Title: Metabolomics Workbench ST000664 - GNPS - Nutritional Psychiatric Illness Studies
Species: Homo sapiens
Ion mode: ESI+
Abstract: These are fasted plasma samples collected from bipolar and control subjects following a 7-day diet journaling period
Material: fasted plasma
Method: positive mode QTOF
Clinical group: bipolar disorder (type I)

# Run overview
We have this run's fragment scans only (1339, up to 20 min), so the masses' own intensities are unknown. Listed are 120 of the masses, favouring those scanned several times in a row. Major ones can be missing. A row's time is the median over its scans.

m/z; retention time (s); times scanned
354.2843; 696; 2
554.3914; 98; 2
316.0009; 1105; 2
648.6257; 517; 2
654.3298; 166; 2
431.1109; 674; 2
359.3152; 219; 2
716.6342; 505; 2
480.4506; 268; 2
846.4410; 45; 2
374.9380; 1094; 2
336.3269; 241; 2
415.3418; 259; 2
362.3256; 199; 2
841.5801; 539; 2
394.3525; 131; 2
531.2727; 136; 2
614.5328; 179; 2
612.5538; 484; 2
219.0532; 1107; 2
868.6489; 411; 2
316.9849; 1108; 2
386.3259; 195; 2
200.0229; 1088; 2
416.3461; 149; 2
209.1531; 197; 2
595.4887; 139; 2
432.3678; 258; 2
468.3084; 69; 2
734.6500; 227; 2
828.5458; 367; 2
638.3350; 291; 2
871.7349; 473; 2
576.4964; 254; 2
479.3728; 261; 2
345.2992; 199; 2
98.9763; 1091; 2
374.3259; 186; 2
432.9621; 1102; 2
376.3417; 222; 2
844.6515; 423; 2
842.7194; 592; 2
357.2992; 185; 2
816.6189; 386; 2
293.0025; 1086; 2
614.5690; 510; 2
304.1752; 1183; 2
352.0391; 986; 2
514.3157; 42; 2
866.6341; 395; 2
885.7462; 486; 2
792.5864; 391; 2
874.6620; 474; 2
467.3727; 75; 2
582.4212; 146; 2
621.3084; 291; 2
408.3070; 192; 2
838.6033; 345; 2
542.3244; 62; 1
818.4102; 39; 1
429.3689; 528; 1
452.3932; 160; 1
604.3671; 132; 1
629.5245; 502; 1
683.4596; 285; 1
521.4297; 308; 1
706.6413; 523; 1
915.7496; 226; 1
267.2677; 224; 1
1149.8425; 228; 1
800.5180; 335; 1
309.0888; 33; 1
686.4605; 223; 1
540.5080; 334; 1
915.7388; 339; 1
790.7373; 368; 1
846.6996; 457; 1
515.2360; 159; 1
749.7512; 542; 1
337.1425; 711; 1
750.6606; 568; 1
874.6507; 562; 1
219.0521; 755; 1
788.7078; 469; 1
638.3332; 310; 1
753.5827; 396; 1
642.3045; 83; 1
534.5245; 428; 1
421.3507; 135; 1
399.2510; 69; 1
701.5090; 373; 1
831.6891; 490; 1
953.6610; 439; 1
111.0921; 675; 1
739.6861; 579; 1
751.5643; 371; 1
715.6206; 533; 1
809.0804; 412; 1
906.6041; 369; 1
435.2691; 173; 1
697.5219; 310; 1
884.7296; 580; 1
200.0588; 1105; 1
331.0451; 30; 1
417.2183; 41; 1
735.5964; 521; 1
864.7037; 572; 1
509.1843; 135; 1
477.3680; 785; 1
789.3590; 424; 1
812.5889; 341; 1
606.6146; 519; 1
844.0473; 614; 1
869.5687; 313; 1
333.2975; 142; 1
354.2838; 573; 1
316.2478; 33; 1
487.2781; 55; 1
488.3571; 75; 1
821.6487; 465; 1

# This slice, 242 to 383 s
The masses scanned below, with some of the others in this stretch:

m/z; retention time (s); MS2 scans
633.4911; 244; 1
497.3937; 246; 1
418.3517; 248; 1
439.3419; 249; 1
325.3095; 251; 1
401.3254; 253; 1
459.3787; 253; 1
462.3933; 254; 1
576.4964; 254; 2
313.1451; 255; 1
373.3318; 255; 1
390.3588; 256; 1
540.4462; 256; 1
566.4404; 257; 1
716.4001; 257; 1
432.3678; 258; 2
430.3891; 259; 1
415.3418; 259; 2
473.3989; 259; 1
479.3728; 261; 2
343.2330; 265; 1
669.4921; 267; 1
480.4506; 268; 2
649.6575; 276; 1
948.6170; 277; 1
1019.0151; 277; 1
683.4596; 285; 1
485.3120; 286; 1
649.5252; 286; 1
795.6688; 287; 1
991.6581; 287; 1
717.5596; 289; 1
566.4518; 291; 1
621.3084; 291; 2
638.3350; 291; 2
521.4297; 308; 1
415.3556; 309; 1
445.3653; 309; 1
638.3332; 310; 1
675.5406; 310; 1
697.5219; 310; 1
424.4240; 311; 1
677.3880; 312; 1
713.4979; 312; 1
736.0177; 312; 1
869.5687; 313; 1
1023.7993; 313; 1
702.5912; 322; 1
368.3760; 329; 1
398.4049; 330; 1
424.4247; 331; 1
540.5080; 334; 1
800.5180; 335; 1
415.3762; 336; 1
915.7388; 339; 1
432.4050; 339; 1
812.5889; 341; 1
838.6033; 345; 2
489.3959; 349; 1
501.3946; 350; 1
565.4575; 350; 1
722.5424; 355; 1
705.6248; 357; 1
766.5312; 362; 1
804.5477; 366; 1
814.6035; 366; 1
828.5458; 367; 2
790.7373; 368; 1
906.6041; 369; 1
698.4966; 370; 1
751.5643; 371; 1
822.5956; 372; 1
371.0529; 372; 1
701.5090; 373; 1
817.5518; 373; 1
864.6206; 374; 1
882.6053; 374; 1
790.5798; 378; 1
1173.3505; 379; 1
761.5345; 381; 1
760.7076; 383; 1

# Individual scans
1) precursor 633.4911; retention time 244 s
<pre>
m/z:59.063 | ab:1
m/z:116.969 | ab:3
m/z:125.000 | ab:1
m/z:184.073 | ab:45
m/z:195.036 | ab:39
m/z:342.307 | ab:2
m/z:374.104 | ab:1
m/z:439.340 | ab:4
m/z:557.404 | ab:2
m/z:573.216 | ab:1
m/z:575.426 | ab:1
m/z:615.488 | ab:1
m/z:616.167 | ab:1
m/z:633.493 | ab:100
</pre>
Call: Lipid: SM 29:1;O2 (C34H69N2O6P, [M+H]+).

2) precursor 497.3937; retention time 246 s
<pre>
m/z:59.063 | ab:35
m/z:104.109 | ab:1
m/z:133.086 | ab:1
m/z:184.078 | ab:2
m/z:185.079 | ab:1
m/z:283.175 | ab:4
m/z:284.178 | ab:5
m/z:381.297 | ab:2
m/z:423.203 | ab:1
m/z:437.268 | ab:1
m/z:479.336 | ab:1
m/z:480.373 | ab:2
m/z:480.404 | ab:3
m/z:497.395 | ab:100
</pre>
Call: Ion formula C28H53N2O5+; adduct and structure open. This ion alone may not settle the call.

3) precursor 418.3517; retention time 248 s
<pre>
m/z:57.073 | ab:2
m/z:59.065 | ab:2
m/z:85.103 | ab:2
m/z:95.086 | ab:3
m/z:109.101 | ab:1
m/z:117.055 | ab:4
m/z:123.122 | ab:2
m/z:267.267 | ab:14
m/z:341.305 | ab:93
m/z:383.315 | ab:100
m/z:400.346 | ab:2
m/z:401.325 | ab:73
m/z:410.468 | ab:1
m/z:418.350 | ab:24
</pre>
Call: Fragment formulas: 401.325 C23H45O5+, 383.315 C23H43O4+, 341.305 C21H41O3+, 267.267 C18H35O+, 117.055 C5H9O3+. C23H48NO5+; most likely C23H44O5 as [M+NH4]+. No structure assigned. Confidence 0.99. Class: Glycerolipids.

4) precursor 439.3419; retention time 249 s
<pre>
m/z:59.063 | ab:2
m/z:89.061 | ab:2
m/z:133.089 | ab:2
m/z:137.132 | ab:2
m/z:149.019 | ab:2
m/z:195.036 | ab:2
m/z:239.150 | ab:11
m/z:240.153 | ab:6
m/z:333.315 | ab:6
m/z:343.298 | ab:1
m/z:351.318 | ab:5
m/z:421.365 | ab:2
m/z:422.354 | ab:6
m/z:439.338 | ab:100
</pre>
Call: Best ion formula, uncertain: C26H47O5+. This scan alone may not settle the call.

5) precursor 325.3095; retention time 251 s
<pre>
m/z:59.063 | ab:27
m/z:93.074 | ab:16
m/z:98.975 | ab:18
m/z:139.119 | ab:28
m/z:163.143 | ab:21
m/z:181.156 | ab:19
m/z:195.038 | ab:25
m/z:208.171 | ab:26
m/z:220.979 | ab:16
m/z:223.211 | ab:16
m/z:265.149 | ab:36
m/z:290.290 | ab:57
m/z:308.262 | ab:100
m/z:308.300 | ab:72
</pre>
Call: Best ion formula, uncertain: C21H41O2+. This scan alone may not settle the call.

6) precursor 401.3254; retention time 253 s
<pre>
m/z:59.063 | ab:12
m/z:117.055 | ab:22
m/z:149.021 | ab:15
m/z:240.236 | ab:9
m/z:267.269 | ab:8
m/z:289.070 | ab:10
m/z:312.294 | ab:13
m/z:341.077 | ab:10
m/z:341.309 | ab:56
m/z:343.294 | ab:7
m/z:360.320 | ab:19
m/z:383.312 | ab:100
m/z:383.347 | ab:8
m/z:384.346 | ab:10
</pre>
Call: Elutes with scan 3, and together they fit one molecule, C23H44O5, as [M+NH4]+ there and [M+H]+ here. That would make the ion C23H45O5+.

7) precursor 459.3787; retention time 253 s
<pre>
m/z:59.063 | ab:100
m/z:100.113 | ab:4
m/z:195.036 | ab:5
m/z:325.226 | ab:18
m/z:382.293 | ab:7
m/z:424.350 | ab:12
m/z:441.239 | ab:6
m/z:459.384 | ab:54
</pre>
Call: Best ion formula, uncertain: C25H51N2O5+. This ion alone may not settle the call.

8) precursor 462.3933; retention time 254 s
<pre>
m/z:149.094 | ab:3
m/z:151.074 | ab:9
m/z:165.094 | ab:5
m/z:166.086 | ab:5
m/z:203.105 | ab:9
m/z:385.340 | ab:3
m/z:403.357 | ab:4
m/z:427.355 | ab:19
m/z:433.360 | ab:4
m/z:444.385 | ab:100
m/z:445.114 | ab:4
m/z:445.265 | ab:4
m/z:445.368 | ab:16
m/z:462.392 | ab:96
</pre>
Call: Peaks explained: 444.385 C29H50NO2+, 427.355 C29H47O2+. Best ion formula, uncertain: C29H52NO3+. Confidence 0.67.

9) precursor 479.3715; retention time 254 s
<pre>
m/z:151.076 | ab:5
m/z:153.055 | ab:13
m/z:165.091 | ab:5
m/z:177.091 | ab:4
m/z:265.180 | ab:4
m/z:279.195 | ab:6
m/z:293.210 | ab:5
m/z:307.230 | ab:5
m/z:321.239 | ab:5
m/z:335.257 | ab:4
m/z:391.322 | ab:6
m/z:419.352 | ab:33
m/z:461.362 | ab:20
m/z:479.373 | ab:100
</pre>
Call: C29H51O5+; most likely C29H50O5 as [M+H]+. No structure assigned. Confidence 0.83.

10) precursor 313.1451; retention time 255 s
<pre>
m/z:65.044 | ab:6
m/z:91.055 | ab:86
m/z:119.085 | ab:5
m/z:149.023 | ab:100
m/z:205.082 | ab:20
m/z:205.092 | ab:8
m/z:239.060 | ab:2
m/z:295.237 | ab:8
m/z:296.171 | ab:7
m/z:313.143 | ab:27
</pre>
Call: Assigned product ions: 149.023 C8H5O3+, 119.085 C9H11+, 91.055 C7H7+. Likely Benzyl butyl phthalate, CCCCOC(=O)c1ccccc1C(=O)OCc1ccccc1 or a close isomer (C19H20O4, [M+H]+). Confidence 0.80. Class: Benzene and substituted derivatives.
Structure candidates for C19H20O4 [M+H]+, most likely first: Benzyl butyl phthalate, CCCCOC(=O)c1ccccc1C(=O)OCc1ccccc1: 0.44; none of these: 0.56

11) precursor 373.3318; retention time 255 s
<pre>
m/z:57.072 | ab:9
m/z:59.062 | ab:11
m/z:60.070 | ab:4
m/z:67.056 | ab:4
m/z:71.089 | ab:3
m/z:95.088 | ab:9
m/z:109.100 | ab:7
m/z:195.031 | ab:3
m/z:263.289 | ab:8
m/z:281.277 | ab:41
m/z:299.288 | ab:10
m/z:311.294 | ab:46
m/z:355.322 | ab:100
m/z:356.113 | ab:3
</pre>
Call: Best ion formula, uncertain: C22H45O4+. This scan alone may not settle the call. Confidence 0.81.

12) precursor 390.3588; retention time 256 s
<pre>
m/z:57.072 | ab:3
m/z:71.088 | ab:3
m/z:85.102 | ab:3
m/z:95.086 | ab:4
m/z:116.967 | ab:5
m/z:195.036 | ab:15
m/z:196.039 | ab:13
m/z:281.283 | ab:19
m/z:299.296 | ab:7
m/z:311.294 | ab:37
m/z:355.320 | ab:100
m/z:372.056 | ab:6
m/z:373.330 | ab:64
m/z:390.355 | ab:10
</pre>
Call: Peaks explained: 373.330 C22H45O4+, 355.320 C22H43O3+, 311.294 C20H39O2+, 299.296 C19H39O2+, 281.283 C19H37O+. C22H48NO4+; most likely C22H44O4 as [M+NH4]+. No structure assigned. Confidence 0.99. Class: Glycerolipids.

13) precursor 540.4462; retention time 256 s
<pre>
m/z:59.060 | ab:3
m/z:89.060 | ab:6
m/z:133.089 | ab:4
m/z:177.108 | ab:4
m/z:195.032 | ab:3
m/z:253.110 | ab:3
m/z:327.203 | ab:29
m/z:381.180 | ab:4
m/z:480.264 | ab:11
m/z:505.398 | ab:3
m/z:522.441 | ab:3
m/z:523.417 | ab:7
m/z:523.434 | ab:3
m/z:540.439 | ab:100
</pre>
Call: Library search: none. No confident formula. Mass differences fit H2O to 522.441. Small ions: 89.060 C4H9O2+, 59.060 C2H7N2+.

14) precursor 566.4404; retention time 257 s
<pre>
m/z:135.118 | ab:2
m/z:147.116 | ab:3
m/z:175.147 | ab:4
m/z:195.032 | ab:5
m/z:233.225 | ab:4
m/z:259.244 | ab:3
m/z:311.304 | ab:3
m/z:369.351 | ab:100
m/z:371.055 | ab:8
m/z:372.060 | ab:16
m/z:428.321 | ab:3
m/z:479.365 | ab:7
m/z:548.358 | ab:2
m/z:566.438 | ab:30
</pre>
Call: C33H60NO6+; most likely C33H56O6 as [M+NH4]+. No structure assigned. Confidence 0.72.
Structure candidates for C33H56O6 [M+NH4]+, most likely first: cholesteryl galactoside, CC(C)CCCC(C)C1CCC2C3CC=C4CC(OC5OC(CO)C(O)C(O)C5O)CCC4(C)C3CCC12C: 0.48; none of these: 0.52

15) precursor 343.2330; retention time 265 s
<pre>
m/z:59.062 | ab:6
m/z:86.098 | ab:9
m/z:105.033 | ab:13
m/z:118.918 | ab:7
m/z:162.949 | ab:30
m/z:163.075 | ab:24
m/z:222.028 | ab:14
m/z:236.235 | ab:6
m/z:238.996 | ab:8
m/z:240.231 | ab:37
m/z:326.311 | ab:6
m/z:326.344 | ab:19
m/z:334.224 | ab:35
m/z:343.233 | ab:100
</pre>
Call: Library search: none. No confident formula.

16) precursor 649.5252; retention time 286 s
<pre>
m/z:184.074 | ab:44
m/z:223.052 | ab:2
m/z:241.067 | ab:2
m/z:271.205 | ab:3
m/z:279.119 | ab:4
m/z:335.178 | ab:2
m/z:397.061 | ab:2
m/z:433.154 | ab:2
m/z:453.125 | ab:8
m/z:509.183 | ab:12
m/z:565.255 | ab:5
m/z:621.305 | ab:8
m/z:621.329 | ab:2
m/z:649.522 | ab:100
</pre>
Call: Fragments are those of a sphingomyelin. Mass fits SM 30:0;O2, C35H73N2O6P, as [M+H]+.

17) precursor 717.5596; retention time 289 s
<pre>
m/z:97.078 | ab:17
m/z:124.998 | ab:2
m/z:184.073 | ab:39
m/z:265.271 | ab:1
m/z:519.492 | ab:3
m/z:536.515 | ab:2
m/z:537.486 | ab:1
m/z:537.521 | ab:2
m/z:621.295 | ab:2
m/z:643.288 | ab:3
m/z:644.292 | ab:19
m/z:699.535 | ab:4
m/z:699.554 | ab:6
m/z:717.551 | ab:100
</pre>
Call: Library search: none. No confident formula. Mass differences fit H2O to 699.554. Small ions: 97.078 C5H9N2+.

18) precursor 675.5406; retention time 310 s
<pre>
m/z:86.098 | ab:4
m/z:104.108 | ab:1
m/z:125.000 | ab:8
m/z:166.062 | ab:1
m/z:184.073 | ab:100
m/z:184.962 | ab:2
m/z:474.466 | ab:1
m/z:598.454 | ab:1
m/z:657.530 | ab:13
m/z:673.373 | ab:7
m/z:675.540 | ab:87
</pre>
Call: Level 3: SM 32:1;O2 | C37H75N2O6P | [M+H]+.

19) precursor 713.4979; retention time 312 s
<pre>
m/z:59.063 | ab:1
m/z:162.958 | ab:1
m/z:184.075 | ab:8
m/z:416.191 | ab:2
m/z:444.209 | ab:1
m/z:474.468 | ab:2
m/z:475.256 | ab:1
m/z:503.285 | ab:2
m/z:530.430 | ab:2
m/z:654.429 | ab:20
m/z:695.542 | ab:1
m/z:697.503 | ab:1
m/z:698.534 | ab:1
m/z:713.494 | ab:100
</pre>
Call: Appears at about the same time as scan 18, and together they fit one molecule, C37H75N2O6P, as [M+H]+ there and [M+K]+ here. Likely the lipid SM 32:1;O2 (C37H75N2O6P, [M+K]+). This ion alone may not settle the call. Confidence 0.84.

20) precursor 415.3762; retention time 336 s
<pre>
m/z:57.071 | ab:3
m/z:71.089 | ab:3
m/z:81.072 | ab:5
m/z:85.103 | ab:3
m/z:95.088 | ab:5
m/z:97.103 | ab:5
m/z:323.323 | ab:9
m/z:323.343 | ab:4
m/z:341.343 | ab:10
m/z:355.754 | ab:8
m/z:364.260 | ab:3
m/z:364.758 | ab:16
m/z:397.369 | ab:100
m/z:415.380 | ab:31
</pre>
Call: Ion formula C25H51O4+; adduct and structure open. This ion alone may not settle the call. Confidence 0.95.

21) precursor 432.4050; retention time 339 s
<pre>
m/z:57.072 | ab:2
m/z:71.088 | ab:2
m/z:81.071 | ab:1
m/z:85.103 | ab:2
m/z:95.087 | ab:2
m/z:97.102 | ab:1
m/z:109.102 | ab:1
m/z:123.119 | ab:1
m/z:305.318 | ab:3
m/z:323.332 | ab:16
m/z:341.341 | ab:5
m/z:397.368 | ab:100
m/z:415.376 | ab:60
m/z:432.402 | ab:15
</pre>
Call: Tentatively the lipid MG 22:0 (C25H50O4, [M+NH4]+). Confidence 0.66.

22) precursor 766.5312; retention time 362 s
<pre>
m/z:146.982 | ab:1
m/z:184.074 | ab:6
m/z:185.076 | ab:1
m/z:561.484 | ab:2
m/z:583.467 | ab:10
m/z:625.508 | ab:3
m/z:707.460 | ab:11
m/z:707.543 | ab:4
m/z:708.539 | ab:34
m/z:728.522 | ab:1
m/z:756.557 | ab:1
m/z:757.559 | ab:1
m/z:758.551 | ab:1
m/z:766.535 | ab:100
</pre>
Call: Ion formula C41H78NNaO8P+; adduct and structure open.

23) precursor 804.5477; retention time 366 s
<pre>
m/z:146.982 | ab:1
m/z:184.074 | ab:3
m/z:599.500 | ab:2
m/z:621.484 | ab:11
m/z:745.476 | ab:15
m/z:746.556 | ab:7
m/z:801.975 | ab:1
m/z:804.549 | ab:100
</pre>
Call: C44H80NNaO8P+; most likely C44H80NO8P as [M+Na]+. No structure assigned. Confidence 0.73. Class: Glycerophospholipids.

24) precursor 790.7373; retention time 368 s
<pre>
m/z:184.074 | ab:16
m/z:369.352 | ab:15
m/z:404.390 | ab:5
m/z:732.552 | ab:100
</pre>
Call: Best ion formula, uncertain: C54H96NO2+. Some main peaks are unassigned, so the spectrum may be mixed.

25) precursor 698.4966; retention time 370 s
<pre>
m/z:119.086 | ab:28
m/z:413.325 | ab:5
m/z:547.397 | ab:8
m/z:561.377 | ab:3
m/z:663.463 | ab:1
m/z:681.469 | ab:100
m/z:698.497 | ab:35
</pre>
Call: Fragment formulas: 681.469 C42H65O7+, 547.397 C33H55O6+, 119.086 C9H11+. Best ion formula, uncertain: C42H68NO7+. Confidence 0.58.
Structure candidates for C42H64O7 [M+NH4]+, most likely first: CCCCCCCCCCCCCCCCCC(=O)OCC(O)C1OC(c2ccc(C)c(C)c2)OC2COC(c3ccc(C)c(C)c3)OC21: 0.14; none of these: 0.86

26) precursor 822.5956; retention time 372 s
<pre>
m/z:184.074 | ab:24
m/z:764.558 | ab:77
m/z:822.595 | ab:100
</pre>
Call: Assigned product ions: 764.558 C44H79NO7P+, 184.074 C5H15NO4P+. Best ion formula, uncertain: C47H85NO8P+.

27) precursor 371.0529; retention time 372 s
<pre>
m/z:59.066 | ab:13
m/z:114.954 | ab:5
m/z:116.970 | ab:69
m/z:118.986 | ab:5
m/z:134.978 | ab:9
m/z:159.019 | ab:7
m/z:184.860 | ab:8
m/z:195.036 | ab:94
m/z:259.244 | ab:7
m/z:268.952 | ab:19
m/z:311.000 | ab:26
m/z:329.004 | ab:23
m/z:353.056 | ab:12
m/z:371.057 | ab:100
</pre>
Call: Reads as metal adduct ion. Confidence 0.78.

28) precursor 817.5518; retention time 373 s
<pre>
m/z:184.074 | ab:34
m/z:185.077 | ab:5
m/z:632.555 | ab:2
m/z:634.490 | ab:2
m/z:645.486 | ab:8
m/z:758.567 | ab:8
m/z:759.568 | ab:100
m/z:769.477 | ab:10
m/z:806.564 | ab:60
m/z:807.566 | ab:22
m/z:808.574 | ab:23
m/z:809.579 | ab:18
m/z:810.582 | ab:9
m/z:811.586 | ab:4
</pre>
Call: Best ion formula, uncertain: C45H80NNaO8P+. The selected precursor is its M+1 isotope peak.

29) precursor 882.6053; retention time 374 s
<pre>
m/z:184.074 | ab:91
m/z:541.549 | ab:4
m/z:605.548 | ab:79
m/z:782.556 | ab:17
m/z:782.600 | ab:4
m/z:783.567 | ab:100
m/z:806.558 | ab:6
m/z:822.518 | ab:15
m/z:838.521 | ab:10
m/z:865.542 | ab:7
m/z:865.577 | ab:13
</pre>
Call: Level 4: C45H89NO13P+.

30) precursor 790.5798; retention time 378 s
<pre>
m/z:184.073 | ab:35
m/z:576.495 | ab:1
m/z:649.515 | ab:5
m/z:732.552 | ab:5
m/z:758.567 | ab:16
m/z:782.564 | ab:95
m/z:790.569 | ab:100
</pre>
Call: Best ion formula, uncertain: C46H81NO7P+. This scan alone may not settle the call.

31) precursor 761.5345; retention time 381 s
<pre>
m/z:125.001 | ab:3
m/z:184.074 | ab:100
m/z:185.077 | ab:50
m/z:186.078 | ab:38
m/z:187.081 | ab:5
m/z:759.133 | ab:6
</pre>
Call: Best ion formula, uncertain: C40H78N2O9P+. This scan alone may not settle the call. Confidence 0.63.

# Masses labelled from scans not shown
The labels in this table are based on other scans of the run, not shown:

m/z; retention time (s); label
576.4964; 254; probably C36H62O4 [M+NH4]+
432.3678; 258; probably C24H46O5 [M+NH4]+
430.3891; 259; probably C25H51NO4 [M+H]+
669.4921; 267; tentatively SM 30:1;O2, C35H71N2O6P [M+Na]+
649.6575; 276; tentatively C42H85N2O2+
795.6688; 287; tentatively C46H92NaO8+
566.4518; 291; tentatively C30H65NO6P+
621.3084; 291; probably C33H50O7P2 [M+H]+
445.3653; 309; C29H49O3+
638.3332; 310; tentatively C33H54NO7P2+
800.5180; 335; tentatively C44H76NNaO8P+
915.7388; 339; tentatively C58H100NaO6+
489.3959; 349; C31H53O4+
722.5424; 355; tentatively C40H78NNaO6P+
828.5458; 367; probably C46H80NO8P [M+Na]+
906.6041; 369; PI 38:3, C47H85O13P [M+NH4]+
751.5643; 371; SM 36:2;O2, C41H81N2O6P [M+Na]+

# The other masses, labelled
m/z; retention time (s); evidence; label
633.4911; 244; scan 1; SM 29:1;O2, C34H69N2O6P [M+H]+
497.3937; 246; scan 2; probably C28H53N2O5+
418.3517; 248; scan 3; probably C23H44O5 [M+NH4]+
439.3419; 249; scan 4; tentatively C26H47O5+
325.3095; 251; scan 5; tentatively C21H41O2+
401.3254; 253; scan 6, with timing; probably [M+H]+ of the molecule that gives 418.3517 (C23H44O5)
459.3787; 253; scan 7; tentatively C25H51N2O5+
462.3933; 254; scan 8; tentatively C29H52NO3+
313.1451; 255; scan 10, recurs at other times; likely Benzyl butyl phthalate or an isomer, C19H20O4 [M+H]+, usually a lab contaminant (perhaps background, or a peak's tail)
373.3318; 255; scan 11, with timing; probably [M+H]+ of the molecule that gives 390.3588 (C22H44O4)
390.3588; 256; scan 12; probably C22H44O4 [M+NH4]+
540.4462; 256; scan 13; no label
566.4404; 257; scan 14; probably C33H56O6 [M+NH4]+
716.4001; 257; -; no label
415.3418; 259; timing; probably [M+H]+ of the molecule that gives 432.3678 (C24H46O5)
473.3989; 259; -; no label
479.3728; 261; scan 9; probably C29H50O5 [M+H]+
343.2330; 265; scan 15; no label
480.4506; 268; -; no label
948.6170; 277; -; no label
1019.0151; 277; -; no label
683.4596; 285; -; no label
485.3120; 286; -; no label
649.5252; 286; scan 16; SM 30:0;O2, C35H73N2O6P [M+H]+
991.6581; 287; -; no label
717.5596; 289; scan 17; no label
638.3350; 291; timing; probably [M+NH4]+ of the molecule that gives 621.3084 (C33H50O7P2)
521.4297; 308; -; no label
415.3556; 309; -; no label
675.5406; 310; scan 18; SM 32:1;O2, C37H75N2O6P [M+H]+
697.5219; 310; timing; probably [M+Na]+ of the molecule that gives 675.5406 (SM 32:1;O2)
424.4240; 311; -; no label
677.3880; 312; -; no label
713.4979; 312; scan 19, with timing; probably [M+K]+ of the molecule that gives 675.5406 (SM 32:1;O2)
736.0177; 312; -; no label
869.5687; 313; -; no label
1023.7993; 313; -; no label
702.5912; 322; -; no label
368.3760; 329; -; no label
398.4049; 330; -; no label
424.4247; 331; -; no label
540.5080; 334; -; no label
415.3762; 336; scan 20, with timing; probably [M+H]+ of the molecule that gives 432.4050 (tentatively MG 22:0)
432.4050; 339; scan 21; tentatively MG 22:0, C25H50O4 [M+NH4]+
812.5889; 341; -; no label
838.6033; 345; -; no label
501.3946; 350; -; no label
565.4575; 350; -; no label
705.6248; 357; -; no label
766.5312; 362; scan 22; probably C41H78NNaO8P+
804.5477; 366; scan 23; probably C44H80NO8P [M+Na]+
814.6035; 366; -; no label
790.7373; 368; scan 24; tentatively C54H96NO2+ (the spectrum may be mixed)
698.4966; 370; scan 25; tentatively C42H68NO7+
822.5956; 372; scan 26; tentatively C47H85NO8P+
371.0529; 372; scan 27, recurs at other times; probably a metal adduct ion (perhaps background, or a peak's tail)
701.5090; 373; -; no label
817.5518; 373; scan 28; perhaps an isotope peak of C45H80NNaO8P+
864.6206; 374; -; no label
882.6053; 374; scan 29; C45H89NO13P+
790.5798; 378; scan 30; tentatively C46H81NO7P+
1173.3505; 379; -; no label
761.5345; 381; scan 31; tentatively C40H78N2O9P+
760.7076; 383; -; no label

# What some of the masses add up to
- At 248 s, 2 masses probably come from one molecule, C23H44O5: 418.3517 [M+NH4]+ and 401.3254 [M+H]+.
- At 256 s, 2 masses probably come from one molecule, C22H44O4: 390.3588 [M+NH4]+ and 373.3318 [M+H]+.
- At 258 s, 2 masses probably come from one molecule, C24H46O5: 432.3678 [M+NH4]+ and 415.3418 [M+H]+.
- At 291 s, 2 masses probably come from one molecule, C33H50O7P2: 621.3084 [M+H]+ and 638.3350 [M+NH4]+.
- At 310 s, 3 masses probably come from one molecule, SM 32:1;O2 (C37H75N2O6P): 675.5406 [M+H]+, 697.5219 [M+Na]+ and 713.4979 [M+K]+.
- At 339 s, 2 masses probably come from one molecule, tentatively MG 22:0 (C25H50O4): 432.4050 [M+NH4]+ and 415.3762 [M+H]+.